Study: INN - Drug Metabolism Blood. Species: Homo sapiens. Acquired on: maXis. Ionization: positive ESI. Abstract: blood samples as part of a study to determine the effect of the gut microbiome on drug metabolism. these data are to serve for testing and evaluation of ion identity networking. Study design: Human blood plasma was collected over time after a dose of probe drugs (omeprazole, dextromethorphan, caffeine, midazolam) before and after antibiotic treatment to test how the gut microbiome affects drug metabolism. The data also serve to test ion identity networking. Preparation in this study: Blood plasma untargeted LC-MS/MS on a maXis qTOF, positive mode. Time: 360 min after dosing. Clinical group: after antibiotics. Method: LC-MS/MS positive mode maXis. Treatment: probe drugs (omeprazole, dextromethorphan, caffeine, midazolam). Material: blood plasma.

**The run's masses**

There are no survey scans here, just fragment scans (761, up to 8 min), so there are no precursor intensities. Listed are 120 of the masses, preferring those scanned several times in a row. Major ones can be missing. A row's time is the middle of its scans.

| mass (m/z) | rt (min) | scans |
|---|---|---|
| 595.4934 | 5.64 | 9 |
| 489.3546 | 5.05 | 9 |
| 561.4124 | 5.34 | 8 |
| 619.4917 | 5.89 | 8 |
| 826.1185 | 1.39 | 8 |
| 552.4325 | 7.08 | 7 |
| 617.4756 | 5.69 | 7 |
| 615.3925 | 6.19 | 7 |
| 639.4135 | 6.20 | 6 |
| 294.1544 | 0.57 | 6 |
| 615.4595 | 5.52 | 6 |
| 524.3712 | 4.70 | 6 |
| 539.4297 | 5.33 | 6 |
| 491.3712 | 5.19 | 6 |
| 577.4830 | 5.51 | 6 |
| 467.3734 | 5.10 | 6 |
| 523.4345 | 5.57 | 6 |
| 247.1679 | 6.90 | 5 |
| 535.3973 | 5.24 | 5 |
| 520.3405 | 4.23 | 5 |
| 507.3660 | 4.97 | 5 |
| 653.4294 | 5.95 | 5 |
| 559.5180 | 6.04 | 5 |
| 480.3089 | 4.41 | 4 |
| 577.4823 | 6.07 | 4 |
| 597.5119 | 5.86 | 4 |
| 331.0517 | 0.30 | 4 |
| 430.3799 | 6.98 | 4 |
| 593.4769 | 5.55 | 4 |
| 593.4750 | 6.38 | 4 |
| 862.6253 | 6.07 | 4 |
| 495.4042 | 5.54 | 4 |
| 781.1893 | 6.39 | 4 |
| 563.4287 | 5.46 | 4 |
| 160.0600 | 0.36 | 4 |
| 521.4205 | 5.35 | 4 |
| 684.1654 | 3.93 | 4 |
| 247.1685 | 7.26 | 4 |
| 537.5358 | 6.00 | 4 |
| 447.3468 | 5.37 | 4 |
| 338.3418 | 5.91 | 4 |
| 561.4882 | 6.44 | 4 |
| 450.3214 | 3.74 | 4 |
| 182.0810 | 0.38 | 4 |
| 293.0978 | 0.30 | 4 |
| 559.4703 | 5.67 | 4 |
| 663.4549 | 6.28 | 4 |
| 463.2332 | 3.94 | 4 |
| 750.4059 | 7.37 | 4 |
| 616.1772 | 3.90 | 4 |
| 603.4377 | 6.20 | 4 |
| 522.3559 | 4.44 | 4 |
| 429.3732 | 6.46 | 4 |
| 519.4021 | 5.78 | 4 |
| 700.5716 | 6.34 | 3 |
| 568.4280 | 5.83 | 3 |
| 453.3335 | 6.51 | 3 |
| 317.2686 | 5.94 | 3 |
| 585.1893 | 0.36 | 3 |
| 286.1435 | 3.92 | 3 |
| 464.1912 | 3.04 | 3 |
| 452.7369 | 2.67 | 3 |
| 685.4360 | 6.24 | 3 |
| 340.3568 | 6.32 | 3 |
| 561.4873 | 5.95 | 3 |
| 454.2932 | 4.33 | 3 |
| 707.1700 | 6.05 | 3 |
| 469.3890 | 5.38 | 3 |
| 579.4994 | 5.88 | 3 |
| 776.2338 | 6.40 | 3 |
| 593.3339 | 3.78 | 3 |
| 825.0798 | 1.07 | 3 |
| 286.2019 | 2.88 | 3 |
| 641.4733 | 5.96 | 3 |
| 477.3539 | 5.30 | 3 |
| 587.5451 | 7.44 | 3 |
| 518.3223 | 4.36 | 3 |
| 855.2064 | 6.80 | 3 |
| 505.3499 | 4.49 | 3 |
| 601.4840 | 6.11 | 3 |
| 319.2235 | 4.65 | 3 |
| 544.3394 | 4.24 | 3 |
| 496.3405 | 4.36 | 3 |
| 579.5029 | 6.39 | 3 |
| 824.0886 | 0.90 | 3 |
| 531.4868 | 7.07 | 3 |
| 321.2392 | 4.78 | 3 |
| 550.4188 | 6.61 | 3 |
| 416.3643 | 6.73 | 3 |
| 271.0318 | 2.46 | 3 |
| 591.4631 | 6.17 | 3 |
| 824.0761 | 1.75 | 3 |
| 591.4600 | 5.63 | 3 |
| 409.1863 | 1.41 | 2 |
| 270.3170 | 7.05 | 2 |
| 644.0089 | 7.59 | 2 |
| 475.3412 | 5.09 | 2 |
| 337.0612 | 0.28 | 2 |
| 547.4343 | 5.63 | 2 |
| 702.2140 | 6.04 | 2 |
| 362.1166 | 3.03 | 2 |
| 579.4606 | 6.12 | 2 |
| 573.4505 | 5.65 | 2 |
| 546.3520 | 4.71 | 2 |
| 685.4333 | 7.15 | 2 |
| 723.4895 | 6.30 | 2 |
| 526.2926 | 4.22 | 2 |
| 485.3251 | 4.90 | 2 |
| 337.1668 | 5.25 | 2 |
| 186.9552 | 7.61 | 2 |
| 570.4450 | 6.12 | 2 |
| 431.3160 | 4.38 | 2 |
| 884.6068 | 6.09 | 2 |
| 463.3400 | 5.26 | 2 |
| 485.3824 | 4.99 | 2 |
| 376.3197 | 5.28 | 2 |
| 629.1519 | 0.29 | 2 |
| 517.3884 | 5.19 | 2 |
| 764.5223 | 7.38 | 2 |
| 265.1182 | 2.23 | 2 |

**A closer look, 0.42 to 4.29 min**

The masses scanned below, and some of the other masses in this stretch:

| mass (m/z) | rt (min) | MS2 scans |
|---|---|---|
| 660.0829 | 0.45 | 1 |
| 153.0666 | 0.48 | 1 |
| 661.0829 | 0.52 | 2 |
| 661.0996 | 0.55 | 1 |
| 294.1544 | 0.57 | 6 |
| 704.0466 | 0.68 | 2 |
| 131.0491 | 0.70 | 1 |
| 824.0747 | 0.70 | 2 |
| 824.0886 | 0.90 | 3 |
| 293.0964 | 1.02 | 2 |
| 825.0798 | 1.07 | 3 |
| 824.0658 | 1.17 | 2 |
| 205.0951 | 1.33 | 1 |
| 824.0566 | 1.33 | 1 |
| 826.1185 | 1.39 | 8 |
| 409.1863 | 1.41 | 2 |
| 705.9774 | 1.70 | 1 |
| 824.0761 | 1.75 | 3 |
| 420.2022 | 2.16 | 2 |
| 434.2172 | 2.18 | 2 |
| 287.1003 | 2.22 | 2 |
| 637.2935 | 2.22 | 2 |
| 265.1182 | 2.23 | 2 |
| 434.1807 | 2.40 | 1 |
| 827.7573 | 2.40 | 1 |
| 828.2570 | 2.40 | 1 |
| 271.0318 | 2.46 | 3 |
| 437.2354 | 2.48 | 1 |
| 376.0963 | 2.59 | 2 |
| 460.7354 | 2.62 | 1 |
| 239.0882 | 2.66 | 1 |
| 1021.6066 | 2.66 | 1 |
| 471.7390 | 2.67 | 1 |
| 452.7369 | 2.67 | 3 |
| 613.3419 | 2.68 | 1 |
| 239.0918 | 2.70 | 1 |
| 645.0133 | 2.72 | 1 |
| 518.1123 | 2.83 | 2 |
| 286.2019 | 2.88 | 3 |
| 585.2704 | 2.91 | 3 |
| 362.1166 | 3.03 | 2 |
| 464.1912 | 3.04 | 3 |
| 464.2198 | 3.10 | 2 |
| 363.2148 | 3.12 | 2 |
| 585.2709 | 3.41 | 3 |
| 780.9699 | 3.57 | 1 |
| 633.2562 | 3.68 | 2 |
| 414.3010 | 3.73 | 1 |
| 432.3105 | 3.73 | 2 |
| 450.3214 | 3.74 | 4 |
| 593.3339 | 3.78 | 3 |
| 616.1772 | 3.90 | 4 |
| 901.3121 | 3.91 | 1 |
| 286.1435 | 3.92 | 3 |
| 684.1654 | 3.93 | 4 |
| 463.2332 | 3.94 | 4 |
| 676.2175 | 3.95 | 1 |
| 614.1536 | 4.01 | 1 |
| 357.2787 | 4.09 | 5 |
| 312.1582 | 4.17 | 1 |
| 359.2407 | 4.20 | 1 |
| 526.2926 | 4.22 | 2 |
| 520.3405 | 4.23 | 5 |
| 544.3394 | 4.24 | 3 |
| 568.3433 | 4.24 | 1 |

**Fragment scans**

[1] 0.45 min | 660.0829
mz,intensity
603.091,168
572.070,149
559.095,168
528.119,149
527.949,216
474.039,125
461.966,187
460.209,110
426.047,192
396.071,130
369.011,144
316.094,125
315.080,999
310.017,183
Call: Ranked ion formulas (unconfirmed): C28H22NO18+, score 0.12.

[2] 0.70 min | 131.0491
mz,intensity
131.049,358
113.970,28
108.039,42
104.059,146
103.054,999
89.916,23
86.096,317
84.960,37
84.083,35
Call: Mass differences fit CO to 103.054.

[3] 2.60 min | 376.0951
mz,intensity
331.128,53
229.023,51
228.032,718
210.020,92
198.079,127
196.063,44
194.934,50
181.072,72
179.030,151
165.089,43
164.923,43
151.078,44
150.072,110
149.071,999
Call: [M+H]+ of C17H17N3O5S; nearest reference COc1ccc2[nH]c(S(=O)Cc3ncc(C(=O)O)c(OC)c3C)nc2c1, or a close isomer.
Peak assignments:
  m/z 149.071 C8H9N2O+
  m/z 228.032 C9H10NO4S+

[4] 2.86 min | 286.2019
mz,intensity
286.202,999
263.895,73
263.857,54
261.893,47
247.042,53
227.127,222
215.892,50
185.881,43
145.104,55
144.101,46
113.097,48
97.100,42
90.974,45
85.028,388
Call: acylcarnitine; CAR 8:1; C15H27NO4; [M+H]+.
Peak assignments:
  m/z 85.028 C4H5O2+
  m/z 97.100 C7H13+
  m/z 113.097 C7H13O+
  m/z 144.101 C7H14NO2+
  m/z 227.127 C12H19O4+
  m/z 286.202 C15H28NO4+ precursor

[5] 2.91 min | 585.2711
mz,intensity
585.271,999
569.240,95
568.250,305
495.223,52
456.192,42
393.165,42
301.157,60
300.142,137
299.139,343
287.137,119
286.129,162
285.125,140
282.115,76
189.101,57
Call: Tentative composition C33H37N4O6+. (p = 0.84).
Peak assignments:
  m/z 189.101 C11H13N2O+
  m/z 286.129 C13H20NO6+
  m/z 299.139 C17H19N2O3+
  m/z 393.165 C31H21+
  m/z 568.250 C33H34N3O6+
  m/z 569.240 C32H33N4O6+
  m/z 585.271 C33H37N4O6+ precursor

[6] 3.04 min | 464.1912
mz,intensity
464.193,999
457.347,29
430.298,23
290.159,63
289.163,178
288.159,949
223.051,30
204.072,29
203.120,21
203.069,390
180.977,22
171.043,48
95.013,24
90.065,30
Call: Likely formula C23H29NO9 ([M+H]+, ion C23H30NO9+). (p = 0.92). Likely class: Organooxygen compounds.
Structure candidates for C23H29NO9 [M+H]+, most likely first:
  COc1cc(C=CC=CC(=O)N2CCCCC2)ccc1OC1OC(C(=O)O)C(O)C(O)C1O (in silico): 0.20
  other: 0.80
Peak assignments:
  m/z 171.043 C11H7O2+
  m/z 203.069 C12H11O3+
  m/z 288.159 C17H22NO3+
  m/z 290.159 C13H24NO6+
  m/z 464.193 C23H30NO9+ precursor

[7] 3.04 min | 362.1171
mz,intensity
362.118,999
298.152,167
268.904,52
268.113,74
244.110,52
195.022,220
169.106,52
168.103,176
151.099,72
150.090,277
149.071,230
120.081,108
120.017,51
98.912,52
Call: [M+H]+ of C17H19N3O4S; best candidate, uncertain: Omeprazole sulfone, COc1ccc2nc(S(=O)(=O)Cc3ncc(C)c(OC)c3C)[nH]c2c1. (p = 0.56). Likely class: Benzimidazoles.
Structure candidates for C17H19N3O4S [M+H]+, most likely first:
  Omeprazole sulfone, COc1ccc2nc(S(=O)(=O)Cc3ncc(C)c(OC)c3C)[nH]c2c1: 0.56
  COc1c(C)cnc(CS(=O)(=O)c2nc3ccccc3n2OC)c1C: 0.06
  COc1ccc2c(c1)nc(S(=O)Cc1ncc(C)c(OC)c1C)n2O: 0.03
  other: 0.35
Peak assignments:
  m/z 120.081 C8H10N+
  m/z 149.071 C8H9N2O+
  m/z 150.090 C9H12NO+
  m/z 168.103 C9H14NO2+
  m/z 298.152 C17H20N3O2+
  m/z 362.118 C17H20N3O4S+ precursor

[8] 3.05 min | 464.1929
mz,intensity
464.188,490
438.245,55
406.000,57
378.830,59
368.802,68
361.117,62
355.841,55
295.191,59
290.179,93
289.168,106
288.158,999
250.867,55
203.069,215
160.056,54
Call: Likely formula C23H29NO9 ([M+H]+, ion C23H30NO9+). (p = 0.90). Likely class: Organooxygen compounds. This scan alone may not settle the call.
Structure candidates for C23H29NO9 [M+H]+, most likely first:
  COc1cc(C=CC=CC(=O)N2CCCCC2)ccc1OC1OC(C(=O)O)C(O)C(O)C1O (in silico): 0.18
  other: 0.82
Peak assignments:
  m/z 203.069 C12H11O3+
  m/z 288.158 C17H22NO3+
  m/z 295.191 C17H27O4+
  m/z 464.188 C23H30NO9+ precursor

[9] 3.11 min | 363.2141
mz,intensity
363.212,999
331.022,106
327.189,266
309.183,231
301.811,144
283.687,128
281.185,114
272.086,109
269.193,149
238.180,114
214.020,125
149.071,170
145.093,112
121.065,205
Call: The ion is C21H31O5+. This scan alone may not settle the call.

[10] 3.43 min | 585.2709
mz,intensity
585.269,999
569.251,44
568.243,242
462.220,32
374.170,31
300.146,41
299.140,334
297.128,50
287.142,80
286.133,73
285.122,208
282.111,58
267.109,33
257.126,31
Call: Tentative composition C33H37N4O6+. (p = 0.84).
Structure candidates for C33H36N4O6 [M+H]+, most likely first:
  C=CC1=C(C)C(=O)NC1=Cc1[nH]c(Cc2[nH]c(C=C3NC(=O)C(C)=C3C=C)c(C)c2CCC(=O)O)c(CCC(=O)O)c1C: 0.08
  C=C=c1c(C)c(O)[nH]c1=Cc1[nH]c(Cc2[nH]c(C=c3[nH]c(O)c(C)c3=C=C)c(C)c2CCC(=O)O)c(CCC(=O)O)c1C: 0.05
  C=Cc1c(Cc2[nH]c(C=C3NC(=O)C(C)=C3CCC(=O)O)c(C)c2C=C)[nH]c(C=C2NC(=O)C(C)=C2CCC(=O)O)c1C: 0.04
  other: 0.83
Peak assignments:
  m/z 267.109 C11H15N4O4+
  m/z 286.133 C19H16N3+
  m/z 297.128 C22H17O+
  m/z 374.170 C19H24N3O5+
  m/z 462.220 C30H28N3O2+
  m/z 568.243 C33H34N3O6+
  m/z 585.269 C33H37N4O6+ precursor

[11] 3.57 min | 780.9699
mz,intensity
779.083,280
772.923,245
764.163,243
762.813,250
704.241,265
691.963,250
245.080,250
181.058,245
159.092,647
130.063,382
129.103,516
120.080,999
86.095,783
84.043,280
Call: By mass alone: 86.095 C5H12N+.

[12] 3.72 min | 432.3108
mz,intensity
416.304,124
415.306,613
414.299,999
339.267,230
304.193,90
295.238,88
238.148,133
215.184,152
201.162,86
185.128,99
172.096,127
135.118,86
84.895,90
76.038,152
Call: The ion is C26H42NO4+. (p = 0.97).
Peak assignments:
  m/z 76.038 C2H6NO2+
  m/z 135.118 C10H15+
  m/z 172.096 C8H14NO3+
  m/z 201.162 C15H21+
  m/z 304.193 C18H26NO3+
  m/z 339.267 C24H35O+
  m/z 414.299 C26H40NO3+

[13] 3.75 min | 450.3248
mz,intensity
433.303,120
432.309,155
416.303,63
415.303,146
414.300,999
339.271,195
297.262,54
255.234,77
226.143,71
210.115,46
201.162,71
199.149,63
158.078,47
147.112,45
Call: Likely formula C26H43NO5 ([M+H]+, ion C26H44NO5+). (p = 0.93). Likely class: Steroids and steroid derivatives.
Structure candidates for C26H43NO5 [M+H]+, most likely first:
  glycodeoxycholic acid, CC(CCC(=O)NCC(=O)O)C1CCC2C3CCC4CC(O)CCC4(C)C3CC(O)C12C: 0.26
  Glycohyodeoxycholic acid, CC(CCC(=O)NCC(=O)O)C1CCC2C3CC(O)C4CC(O)CCC4(C)C3CCC12C: 0.05
  other: 0.69
Peak assignments:
  m/z 199.149 C15H19+
  m/z 201.162 C15H21+
  m/z 226.143 C12H20NO3+
  m/z 255.234 C16H31O2+
  m/z 339.271 C24H35O+
  m/z 414.300 C26H40NO3+
  m/z 432.309 C26H42NO4+

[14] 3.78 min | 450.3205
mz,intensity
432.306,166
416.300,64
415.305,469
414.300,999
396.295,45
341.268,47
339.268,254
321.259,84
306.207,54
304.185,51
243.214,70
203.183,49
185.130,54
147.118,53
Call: Glycoursodeoxycholic acid, CC(CCC(=O)NCC(=O)O)C1CCC2C3C(O)CC4CC(O)CCC4(C)C3CCC12C or a close isomer (C26H43NO5, [M+H]+). (p = 0.94). Likely class: Steroids and steroid derivatives.
Peak assignments:
  m/z 147.118 C11H15+
  m/z 185.130 C14H17+
  m/z 306.207 C18H28NO3+
  m/z 321.259 C24H33+
  m/z 339.268 C24H35O+
  m/z 341.268 C20H37O4+
  m/z 414.300 C26H40NO3+
  m/z 432.306 C26H42NO4+

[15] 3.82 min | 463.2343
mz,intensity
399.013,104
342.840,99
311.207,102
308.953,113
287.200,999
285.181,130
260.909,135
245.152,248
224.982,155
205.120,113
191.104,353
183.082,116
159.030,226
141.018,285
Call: Tentative composition C25H35O8+. (p = 0.53).
Peak assignments:
  m/z 141.018 C6H5O4+
  m/z 159.030 C6H7O5+
  m/z 183.082 C13H11O+
  m/z 205.120 C13H17O2+
  m/z 245.152 C16H21O2+
  m/z 287.200 C19H27O2+

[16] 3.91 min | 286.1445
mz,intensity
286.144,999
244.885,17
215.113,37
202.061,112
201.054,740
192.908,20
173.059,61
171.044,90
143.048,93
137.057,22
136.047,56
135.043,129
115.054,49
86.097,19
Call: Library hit: Piperine; C17H19NO3; [M+H]+; O=C(C=CC=Cc1ccc2c(c1)OCO2)N1CCCCC1. No standard was run, so an isomer is possible.
Peak assignments:
  m/z 86.097 C5H12N+ (piece *N1CCCCC1)
  m/z 115.054 C9H7+
  m/z 135.043 C8H7O2+
  m/z 143.048 C10H7O+
  m/z 171.044 C11H7O2+
  m/z 173.059 C11H9O2+ (piece *C=CC=Cc1ccc2c(c1)OCO2)
  m/z 201.054 C12H9O3+ (piece *C(=O)C=CC=Cc1ccc2c(c1)OCO2)
  m/z 286.144 C17H20NO3+ precursor

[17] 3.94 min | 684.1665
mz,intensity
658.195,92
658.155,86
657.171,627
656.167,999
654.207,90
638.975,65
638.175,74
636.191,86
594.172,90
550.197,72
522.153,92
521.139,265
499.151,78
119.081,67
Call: Mass differences fit CO to 656.167.

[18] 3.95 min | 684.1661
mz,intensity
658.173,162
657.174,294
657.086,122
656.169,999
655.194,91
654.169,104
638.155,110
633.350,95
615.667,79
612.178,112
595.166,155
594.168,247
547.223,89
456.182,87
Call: Mass differences fit CO to 656.169, CH2O2 to 638.155.

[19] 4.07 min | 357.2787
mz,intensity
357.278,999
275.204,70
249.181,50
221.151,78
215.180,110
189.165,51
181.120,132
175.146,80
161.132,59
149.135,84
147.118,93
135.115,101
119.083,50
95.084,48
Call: The ion is C24H37O2+.

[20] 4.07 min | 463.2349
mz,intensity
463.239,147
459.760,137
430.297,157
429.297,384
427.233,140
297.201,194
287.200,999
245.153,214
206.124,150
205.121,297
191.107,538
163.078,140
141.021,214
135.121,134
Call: Tentative composition C25H35O8+. This scan alone may not settle the call. Much of the strong signal is not assigned to this ion.

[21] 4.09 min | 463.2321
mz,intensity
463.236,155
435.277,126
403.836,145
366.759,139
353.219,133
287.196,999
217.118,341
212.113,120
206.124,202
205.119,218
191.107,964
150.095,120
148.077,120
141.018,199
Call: Tentative composition C25H35O8+. This scan alone may not settle the call. Much of the strong signal is not assigned to this ion.

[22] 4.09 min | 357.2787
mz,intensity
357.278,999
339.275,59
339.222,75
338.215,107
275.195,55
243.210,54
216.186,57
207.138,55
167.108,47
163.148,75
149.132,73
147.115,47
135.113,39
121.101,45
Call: Tentative composition C24H37O2+.

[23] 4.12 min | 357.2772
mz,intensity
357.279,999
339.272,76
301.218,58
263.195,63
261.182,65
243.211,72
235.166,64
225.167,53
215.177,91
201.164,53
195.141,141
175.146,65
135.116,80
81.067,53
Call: Tentative composition C24H37O2+.

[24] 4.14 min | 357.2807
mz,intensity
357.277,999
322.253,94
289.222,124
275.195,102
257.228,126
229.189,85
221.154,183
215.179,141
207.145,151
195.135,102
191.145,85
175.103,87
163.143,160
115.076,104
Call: The ion is C24H37O2+. This scan alone may not settle the call.

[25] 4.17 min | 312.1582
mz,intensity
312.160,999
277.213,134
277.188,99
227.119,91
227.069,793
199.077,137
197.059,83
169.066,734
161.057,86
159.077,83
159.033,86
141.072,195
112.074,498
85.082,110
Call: Likely formula C19H21NO3 ([M+H]+, ion C19H22NO3+). (p = 0.86).
Structure candidates for C19H21NO3 [M+H]+, most likely first:
  Piperettine, O=C(C=CC=CC=Cc1ccc2c(c1)OCO2)N1CCCCC1: 0.46
  6-[phenyl(piperidin-1-yl)methyl]-1,3-benzodioxol-5-ol, Oc1cc2c(cc1C(c1ccccc1)N1CCCCC1)OCO2: 0.04
  other: 0.50
Peak assignments:
  m/z 112.074 C6H10NO+
  m/z 169.066 C12H9O+
  m/z 197.059 C13H9O2+
  m/z 199.077 C13H11O2+
  m/z 227.069 C14H11O3+
  m/z 312.160 C19H22NO3+ precursor

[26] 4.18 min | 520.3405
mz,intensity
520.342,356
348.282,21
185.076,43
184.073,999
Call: A weak lead: LPC 18:2, C26H50NO7P, [M+H]+. This scan alone may not settle the call. (p = 0.54).
Peak assignments:
  m/z 184.073 C5H15NO4P+
  m/z 520.342 C26H51NO7P+ precursor

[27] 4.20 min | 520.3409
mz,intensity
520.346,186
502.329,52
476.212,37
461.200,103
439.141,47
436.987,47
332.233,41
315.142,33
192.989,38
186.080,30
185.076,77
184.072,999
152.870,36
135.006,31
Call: A weak lead: LPC 18:2, C26H50NO7P, [M+H]+. (p = 0.58).
Peak assignments:
  m/z 184.072 C5H15NO4P+
  m/z 332.233 C17H35NO3P+
  m/z 502.329 C26H49NO6P+
  m/z 520.346 C26H51NO7P+ precursor

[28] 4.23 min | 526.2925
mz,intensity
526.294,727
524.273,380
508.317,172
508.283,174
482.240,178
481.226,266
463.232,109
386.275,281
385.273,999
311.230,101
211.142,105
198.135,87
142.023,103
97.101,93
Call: [M+H]+ of LPE 22:6, C27H44NO7P (rule-based lipid annotation).
Peak assignments:
  m/z 97.101 C7H13+
  m/z 385.273 C25H37O3+
  m/z 508.283 C27H43NO6P+
  m/z 526.294 C27H45NO7P+ precursor

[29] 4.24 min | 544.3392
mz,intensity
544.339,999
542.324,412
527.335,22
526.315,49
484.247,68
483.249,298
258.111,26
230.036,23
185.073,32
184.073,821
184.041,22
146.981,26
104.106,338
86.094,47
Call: Likely the lipid LPC 20:4 (C28H50NO7P, [M+H]+). (p = 0.71).
Peak assignments:
  m/z 104.106 C5H14NO+
  m/z 184.073 C5H15NO4P+
  m/z 544.339 C28H51NO7P+ precursor

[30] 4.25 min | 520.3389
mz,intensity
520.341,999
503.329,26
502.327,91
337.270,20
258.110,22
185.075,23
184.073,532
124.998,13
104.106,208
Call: Level 3: LPC 18:2 | C26H50NO7P | [M+H]+. Double-bond position and branching are not determined.
Peak assignments:
  m/z 104.106 C5H14NO+
  m/z 184.073 C5H15NO4P+
  m/z 502.327 C26H49NO6P+
  m/z 520.341 C26H51NO7P+ precursor

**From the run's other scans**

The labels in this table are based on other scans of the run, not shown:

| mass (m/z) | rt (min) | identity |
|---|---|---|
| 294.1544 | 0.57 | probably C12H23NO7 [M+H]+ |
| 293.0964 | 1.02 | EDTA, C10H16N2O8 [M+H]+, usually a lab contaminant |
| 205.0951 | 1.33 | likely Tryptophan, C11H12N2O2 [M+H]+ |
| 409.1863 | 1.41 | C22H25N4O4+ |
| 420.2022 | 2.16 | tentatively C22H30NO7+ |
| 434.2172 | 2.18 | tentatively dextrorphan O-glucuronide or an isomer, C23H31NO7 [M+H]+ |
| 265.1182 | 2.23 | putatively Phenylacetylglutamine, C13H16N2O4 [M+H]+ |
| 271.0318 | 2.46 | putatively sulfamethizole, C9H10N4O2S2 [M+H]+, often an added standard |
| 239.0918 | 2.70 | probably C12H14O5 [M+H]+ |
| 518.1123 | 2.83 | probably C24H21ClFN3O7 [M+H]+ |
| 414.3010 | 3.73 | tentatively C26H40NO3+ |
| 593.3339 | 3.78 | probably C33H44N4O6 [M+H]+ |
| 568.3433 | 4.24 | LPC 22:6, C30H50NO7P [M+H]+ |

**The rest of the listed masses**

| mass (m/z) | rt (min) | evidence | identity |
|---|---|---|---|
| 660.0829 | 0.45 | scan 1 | unassigned |
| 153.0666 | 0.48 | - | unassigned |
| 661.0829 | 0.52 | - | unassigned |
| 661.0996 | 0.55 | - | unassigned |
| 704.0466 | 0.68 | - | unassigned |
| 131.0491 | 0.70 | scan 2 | unassigned |
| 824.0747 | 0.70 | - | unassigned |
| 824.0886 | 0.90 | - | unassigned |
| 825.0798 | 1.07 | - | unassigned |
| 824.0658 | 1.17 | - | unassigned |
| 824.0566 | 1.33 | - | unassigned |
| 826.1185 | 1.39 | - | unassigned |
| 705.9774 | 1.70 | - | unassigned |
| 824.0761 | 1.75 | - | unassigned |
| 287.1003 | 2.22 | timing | probably [M+Na]+ of the molecule that gives 265.1182 (putatively Phenylacetylglutamine) |
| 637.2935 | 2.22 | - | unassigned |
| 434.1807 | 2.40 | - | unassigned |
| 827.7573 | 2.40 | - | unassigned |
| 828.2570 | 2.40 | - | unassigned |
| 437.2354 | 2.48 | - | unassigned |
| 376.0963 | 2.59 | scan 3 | tentatively COc1ccc2[nH]c(S(=O)Cc3ncc(C(=O)O)c(OC)c3C)nc2c1 or an isomer, C17H17N3O5S [M+H]+ |
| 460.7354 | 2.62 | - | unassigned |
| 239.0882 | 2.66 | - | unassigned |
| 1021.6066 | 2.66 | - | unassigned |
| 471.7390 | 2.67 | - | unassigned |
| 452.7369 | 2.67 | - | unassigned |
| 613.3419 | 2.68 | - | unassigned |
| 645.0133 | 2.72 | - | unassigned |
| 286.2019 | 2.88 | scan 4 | CAR 8:1, C15H27NO4 [M+H]+ |
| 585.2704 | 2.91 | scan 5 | tentatively C33H37N4O6+ |
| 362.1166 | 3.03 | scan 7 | tentatively Omeprazole sulfone, C17H19N3O4S [M+H]+ |
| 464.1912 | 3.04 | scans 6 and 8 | probably C23H29NO9 [M+H]+ |
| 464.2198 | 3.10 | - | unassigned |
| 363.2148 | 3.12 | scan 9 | probably C21H31O5+ |
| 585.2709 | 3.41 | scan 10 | tentatively C33H37N4O6+ |
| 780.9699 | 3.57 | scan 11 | unassigned |
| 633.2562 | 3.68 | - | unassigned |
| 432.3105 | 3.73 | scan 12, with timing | probably [M+H-H2O]+ of the molecule that gives 450.3214 (Glycoursodeoxycholic acid or an isomer) |
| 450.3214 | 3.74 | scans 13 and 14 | Glycoursodeoxycholic acid or an isomer, C26H43NO5 [M+H]+ |
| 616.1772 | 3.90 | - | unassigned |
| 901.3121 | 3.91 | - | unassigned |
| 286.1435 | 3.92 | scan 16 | putatively Piperine, C17H19NO3 [M+H]+ |
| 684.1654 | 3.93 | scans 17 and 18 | unassigned |
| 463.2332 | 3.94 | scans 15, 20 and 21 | tentatively C25H35O8+ |
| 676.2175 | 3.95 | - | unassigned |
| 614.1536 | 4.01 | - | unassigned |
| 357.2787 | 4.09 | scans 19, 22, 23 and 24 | probably C24H37O2+ |
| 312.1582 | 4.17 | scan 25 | probably C19H21NO3 [M+H]+ |
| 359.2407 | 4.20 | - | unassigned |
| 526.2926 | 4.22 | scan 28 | LPE 22:6, C27H44NO7P [M+H]+ |
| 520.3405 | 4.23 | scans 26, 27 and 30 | LPC 18:2, C26H50NO7P [M+H]+ |
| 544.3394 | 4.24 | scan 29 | likely LPC 20:4, C28H50NO7P [M+H]+ |

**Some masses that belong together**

- At 2.23 min, 2 masses probably come from one molecule, putatively Phenylacetylglutamine (C13H16N2O4): 265.1182 [M+H]+ and 287.1003 [M+Na]+.
- At 3.74 min, 2 masses probably come from one molecule, Glycoursodeoxycholic acid or an isomer (C26H43NO5): 450.3214 [M+H]+ and 432.3105 [M+H-H2O]+.